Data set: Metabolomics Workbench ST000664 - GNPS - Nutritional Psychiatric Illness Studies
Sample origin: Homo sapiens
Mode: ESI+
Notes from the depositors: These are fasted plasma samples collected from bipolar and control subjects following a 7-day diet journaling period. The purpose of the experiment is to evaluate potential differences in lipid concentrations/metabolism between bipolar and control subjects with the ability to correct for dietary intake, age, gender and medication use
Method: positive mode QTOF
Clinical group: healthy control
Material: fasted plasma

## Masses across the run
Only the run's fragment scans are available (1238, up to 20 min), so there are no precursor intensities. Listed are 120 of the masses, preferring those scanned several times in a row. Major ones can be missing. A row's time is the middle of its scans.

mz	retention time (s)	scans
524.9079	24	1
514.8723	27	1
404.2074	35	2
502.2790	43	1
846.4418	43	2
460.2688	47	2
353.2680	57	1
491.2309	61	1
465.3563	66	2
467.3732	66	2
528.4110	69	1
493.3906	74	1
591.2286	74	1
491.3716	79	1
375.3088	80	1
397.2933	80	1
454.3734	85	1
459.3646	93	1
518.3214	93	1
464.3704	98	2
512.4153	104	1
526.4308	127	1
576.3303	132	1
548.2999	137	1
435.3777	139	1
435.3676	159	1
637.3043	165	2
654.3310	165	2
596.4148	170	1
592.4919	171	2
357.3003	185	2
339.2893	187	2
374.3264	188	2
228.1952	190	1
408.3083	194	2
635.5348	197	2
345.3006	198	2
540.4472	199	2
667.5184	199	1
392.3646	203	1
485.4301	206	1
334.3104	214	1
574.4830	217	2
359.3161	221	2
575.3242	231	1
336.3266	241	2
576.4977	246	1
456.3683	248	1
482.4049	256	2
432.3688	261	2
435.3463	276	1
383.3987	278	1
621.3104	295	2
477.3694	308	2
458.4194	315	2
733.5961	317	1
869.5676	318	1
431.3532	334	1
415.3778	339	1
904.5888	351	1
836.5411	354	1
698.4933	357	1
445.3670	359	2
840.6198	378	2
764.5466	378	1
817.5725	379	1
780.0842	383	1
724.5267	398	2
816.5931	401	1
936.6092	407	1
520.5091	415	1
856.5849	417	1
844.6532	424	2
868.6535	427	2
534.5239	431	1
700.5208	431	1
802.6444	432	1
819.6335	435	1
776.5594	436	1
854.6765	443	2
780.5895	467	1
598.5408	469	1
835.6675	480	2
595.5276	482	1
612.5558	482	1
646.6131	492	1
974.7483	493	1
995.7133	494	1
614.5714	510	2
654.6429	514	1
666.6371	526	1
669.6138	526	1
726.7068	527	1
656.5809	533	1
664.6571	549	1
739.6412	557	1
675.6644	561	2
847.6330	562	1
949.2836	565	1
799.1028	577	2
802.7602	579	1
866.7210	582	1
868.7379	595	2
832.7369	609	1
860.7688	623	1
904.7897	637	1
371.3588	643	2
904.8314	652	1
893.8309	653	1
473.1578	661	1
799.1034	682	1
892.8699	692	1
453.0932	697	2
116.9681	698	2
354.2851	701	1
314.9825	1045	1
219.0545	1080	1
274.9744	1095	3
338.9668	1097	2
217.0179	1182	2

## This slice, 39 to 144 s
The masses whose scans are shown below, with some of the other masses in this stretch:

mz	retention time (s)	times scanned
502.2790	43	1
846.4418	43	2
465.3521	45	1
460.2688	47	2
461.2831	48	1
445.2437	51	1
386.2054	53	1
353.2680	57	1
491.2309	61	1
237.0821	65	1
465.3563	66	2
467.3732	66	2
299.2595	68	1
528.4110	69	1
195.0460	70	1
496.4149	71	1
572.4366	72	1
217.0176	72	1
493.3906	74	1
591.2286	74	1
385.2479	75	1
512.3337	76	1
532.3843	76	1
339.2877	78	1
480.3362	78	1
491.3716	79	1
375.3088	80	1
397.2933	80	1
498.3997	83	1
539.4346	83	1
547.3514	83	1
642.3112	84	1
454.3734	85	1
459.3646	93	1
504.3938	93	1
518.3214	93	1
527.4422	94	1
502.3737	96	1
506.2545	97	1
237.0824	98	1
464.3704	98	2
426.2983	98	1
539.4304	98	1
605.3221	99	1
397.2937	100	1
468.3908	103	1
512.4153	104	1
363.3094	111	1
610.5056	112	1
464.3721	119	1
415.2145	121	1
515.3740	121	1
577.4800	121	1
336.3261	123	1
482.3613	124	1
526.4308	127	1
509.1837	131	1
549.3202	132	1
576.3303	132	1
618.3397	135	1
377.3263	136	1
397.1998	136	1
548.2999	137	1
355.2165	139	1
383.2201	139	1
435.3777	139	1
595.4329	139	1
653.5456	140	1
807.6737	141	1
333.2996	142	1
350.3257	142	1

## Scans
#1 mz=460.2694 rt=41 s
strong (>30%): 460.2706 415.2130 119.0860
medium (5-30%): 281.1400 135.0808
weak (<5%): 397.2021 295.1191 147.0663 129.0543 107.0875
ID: Ion formula probably C26H38NO6+.
Peak assignments:
119.0860: C9H11+
135.0808: C9H11O+
281.1400: C15H21O5+
415.2130: C24H31O6+
460.2706: precursor

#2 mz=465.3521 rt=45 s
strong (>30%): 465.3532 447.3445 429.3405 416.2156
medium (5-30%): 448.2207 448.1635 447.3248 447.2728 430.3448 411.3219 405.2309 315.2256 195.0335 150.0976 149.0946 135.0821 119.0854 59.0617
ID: Neutral losses: H2O to 447.3445, 3 H2O to 411.3219. Fragments with one fitting formula: 119.0854 C9H11+.

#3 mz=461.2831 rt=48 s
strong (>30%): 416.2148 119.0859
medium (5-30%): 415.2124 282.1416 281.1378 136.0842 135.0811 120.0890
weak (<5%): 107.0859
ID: Fragments with one fitting formula: 135.0811 C9H11O+, 119.0859 C9H11+.

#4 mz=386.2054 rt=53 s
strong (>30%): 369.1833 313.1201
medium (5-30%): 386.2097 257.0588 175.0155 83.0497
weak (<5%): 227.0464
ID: Ion formula probably C19H33NO5P+.
Peak assignments:
83.0497: C5H7O+
175.0155: C6H8O4P+
257.0588: C11H14O5P+
313.1201: C15H22O5P+
369.1833: C19H30O5P+
386.2097: precursor

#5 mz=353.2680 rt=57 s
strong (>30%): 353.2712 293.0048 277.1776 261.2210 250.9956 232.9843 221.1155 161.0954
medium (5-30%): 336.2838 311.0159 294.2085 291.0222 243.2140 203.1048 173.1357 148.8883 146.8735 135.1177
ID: Ion formula probably C21H37O4+. The call may need more than this one scan. Much of the strong signal is not assigned to this ion.

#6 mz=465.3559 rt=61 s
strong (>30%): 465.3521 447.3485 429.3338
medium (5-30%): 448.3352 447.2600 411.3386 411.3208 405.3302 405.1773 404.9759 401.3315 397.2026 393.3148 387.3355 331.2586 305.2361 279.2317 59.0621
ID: Neutral losses: H2O to 447.3485, 2 H2O to 429.3338.

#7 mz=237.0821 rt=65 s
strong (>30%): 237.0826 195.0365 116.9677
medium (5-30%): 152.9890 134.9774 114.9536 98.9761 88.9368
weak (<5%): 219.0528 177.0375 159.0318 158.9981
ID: Reads as inorganic or metal-containing ion.

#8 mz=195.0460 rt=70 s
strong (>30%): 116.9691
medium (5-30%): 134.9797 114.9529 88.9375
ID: Reads as inorganic or metal-containing ion.

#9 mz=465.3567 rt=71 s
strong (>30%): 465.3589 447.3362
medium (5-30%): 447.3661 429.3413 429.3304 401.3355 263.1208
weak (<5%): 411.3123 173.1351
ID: Ion formula probably C28H49O5+. This scan alone may not settle the call.

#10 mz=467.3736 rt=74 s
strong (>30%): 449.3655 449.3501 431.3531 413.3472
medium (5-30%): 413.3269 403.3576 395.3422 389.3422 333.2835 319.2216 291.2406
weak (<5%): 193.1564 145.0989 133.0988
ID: Ion formula probably C28H51O5+. This scan alone may not settle the call.
Peak assignments:
389.3422: C26H45O2+
403.3576: C27H47O2+
413.3269: C24H45O5+
431.3531: C28H47O3+
449.3655: C28H49O4+

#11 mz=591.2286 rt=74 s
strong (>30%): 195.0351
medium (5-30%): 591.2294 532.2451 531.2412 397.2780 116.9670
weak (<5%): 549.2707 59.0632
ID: Candidate ion formulas, none certain: C29H40N2O7PS+, score 0.10.

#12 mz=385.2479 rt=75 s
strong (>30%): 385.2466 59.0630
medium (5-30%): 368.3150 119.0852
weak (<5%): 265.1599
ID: Ion formula probably C23H33N2O3+.

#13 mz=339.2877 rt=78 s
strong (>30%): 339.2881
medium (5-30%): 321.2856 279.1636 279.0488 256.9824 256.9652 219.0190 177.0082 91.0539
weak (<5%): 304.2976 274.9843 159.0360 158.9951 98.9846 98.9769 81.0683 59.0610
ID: Fragments with one fitting formula: 91.0539 C7H7+, 59.0610 C2H7N2+. Possible markers: 91.0539 (benzyl or tropylium).

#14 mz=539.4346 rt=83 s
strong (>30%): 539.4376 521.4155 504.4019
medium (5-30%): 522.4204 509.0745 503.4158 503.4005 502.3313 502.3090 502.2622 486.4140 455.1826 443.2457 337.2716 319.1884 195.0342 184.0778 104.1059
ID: Ion formula probably C32H59O6+. This scan alone may not settle the call.

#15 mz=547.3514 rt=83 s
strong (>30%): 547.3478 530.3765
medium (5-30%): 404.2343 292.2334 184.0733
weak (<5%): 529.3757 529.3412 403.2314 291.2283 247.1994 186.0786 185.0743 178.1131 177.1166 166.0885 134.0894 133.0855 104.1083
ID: Neutral losses: H2O to 529.3412. Fragments with one fitting formula: 104.1083 C5H14NO+.

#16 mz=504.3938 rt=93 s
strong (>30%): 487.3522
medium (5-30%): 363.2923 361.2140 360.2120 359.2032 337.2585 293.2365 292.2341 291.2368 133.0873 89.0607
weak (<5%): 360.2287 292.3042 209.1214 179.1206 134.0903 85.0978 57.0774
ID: Fragments with one fitting formula: 133.0873 C6H13O3+, 89.0607 C4H9O2+.

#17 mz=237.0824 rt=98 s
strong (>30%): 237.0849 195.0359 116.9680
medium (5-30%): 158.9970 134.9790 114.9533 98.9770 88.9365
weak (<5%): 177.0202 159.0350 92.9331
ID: Reads as inorganic or metal-containing ion.

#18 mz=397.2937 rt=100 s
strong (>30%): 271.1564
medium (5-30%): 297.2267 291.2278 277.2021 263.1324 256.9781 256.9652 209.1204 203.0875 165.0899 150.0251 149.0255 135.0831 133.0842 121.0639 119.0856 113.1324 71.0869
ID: Fragments with one fitting formula: 119.0856 C9H11+, 113.1324 C8H17+.

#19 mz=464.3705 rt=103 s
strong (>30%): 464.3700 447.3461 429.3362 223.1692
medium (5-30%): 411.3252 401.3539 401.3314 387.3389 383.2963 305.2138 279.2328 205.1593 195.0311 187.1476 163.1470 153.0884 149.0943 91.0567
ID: Neutral losses: NH3 to 447.3461, H2O + NH3 to 429.3362. Candidate ion formulas, none certain: C26H51NNaO4+, score 0.69; C28H50NO4+, score 0.24. If right, neutral C26H51NO4, [M+Na]+. If C26H51NNaO4+: peaks explained: 447.3461 C26H48NaO4+, 279.2328 C18H31O2+, 223.1692 C14H23O2+, 205.1593 C14H21O+, 187.1476 C14H19+, 153.0884 C7H14NaO2+, 149.0943 C8H14NaO+.

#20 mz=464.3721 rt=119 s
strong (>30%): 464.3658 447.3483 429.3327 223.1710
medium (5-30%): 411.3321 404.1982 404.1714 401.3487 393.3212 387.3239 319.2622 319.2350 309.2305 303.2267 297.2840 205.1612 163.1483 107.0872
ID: Neutral losses: NH3 to 447.3483. Fragments with one fitting formula: 163.1483 C12H19+.

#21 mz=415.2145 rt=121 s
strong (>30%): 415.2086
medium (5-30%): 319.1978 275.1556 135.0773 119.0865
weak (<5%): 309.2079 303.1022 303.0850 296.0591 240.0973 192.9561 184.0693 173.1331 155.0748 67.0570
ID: Fragments with one fitting formula: 173.1331 C13H17+, 119.0865 C9H11+.

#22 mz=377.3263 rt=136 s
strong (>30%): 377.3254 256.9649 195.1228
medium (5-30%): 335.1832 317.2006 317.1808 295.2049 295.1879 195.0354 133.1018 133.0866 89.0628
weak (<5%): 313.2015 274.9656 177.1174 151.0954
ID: Ion formula probably C21H45O5+. This scan alone may not settle the call.

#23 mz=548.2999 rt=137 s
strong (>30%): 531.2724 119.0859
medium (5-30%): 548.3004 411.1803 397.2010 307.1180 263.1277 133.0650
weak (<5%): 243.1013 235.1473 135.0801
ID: C33H42NO6+; most likely C33H38O6 as [M+NH4]+. No structure assigned.
Peak assignments:
119.0859: C9H11+
133.0650: C9H9O+
263.1277: C15H19O4+
307.1180: C16H19O6+
397.2010: C24H29O5+
411.1803: C24H27O6+
531.2724: C33H39O6+
548.3004: precursor

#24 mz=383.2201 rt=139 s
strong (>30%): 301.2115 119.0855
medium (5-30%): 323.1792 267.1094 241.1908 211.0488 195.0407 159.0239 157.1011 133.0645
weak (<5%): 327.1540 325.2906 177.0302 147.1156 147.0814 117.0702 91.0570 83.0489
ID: Fragments with one fitting formula: 157.1011 C12H13+, 119.0855 C9H11+.

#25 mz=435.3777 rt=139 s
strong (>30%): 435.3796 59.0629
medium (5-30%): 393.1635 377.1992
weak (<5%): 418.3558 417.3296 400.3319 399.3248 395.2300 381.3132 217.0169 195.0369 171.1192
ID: Ion formula probably C23H51N2O5+. Another ion of the same compound would help confirm this.

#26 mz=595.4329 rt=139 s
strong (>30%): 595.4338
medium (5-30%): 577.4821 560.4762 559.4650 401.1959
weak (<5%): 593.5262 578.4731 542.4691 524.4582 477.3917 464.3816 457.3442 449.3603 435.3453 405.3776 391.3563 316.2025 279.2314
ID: Ion formula probably C36H60NaO5+. Another ion of the same compound would help confirm this.

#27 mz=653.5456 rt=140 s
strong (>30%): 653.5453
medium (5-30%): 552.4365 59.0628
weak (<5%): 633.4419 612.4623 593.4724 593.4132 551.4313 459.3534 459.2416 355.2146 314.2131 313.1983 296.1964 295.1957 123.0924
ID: Ion formula C38H73N2O6+; adduct and structure open. Another ion of the same compound would help confirm this.
Peak assignments:
295.1957: C20H25NO+•
314.2131: C20H28NO2+
551.4313: C33H59O6+
552.4365: C33H60O6+•
653.5453: precursor

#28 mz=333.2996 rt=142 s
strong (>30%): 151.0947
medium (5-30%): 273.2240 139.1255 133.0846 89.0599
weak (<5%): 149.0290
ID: Ion formula probably C19H41O4+. This scan alone may not settle the call.

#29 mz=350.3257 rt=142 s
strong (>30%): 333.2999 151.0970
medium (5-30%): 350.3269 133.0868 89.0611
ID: Tentatively 2-[2-(2-tridecoxyethoxy)ethoxy]ethanol, CCCCCCCCCCCCCOCCOCCOCCO or a related isomer (C19H40O4, [M+NH4]+).
Peak assignments:
151.0970: C6H15O4+
333.2999: C19H41O4+
350.3269: precursor

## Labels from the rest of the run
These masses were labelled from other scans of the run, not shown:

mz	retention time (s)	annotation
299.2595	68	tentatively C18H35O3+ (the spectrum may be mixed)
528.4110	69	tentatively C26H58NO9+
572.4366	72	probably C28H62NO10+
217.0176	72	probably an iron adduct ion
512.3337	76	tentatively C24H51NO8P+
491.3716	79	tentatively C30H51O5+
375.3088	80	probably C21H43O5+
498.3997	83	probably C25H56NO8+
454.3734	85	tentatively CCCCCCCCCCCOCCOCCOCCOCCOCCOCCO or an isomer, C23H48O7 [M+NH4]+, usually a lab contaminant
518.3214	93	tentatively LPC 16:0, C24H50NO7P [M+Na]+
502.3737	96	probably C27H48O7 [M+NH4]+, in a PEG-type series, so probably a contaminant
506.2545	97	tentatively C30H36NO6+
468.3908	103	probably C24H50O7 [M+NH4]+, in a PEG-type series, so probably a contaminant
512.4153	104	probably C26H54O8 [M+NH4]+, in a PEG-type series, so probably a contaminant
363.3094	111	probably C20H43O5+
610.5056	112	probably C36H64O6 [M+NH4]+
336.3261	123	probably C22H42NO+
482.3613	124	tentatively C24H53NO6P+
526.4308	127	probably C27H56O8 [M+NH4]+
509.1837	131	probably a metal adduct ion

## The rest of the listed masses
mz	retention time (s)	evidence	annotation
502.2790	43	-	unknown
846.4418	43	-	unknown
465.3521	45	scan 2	unknown
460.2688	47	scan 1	tentatively C26H38NO6+
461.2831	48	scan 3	unknown
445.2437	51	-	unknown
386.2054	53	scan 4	tentatively C19H33NO5P+
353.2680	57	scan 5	tentatively C21H37O4+ (the spectrum may be mixed)
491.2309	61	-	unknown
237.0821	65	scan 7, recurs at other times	probably an inorganic or metal-containing ion (perhaps background, or a peak's tail)
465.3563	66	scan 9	tentatively C28H49O5+
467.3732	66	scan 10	tentatively C28H51O5+
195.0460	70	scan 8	probably an inorganic or metal-containing ion
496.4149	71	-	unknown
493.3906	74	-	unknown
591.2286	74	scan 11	unknown
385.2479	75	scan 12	tentatively C23H33N2O3+
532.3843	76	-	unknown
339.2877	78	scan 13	unknown
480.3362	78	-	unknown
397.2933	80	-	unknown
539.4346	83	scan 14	tentatively C32H59O6+
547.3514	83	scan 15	unknown
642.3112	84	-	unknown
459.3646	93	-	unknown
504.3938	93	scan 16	unknown
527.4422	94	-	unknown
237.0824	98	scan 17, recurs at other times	probably an inorganic or metal-containing ion (perhaps background, or a peak's tail)
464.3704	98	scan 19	unknown
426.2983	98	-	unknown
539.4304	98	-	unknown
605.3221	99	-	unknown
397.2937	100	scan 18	unknown
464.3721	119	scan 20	unknown
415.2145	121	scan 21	unknown
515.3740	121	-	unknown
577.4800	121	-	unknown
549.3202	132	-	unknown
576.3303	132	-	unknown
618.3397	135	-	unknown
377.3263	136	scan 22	tentatively C21H45O5+
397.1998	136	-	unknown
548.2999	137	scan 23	probably C33H38O6 [M+NH4]+
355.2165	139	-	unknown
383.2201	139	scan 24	unknown
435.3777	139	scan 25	tentatively C23H51N2O5+
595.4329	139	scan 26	tentatively C36H60NaO5+
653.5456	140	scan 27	probably C38H73N2O6+
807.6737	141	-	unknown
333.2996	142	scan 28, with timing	probably [M+H]+ of the molecule that gives 350.3257 (tentatively 2-[2-(2-tridecoxyethoxy)ethoxy]ethanol or an isomer), usually a lab contaminant
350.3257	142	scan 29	tentatively 2-[2-(2-tridecoxyethoxy)ethoxy]ethanol or an isomer, C19H40O4 [M+NH4]+, usually a lab contaminant

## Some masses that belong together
- At 142 s, 2 masses probably come from one molecule, tentatively 2-[2-(2-tridecoxyethoxy)ethoxy]ethanol or an isomer (C19H40O4), usually a lab contaminant: 350.3257 [M+NH4]+ and 333.2996 [M+H]+.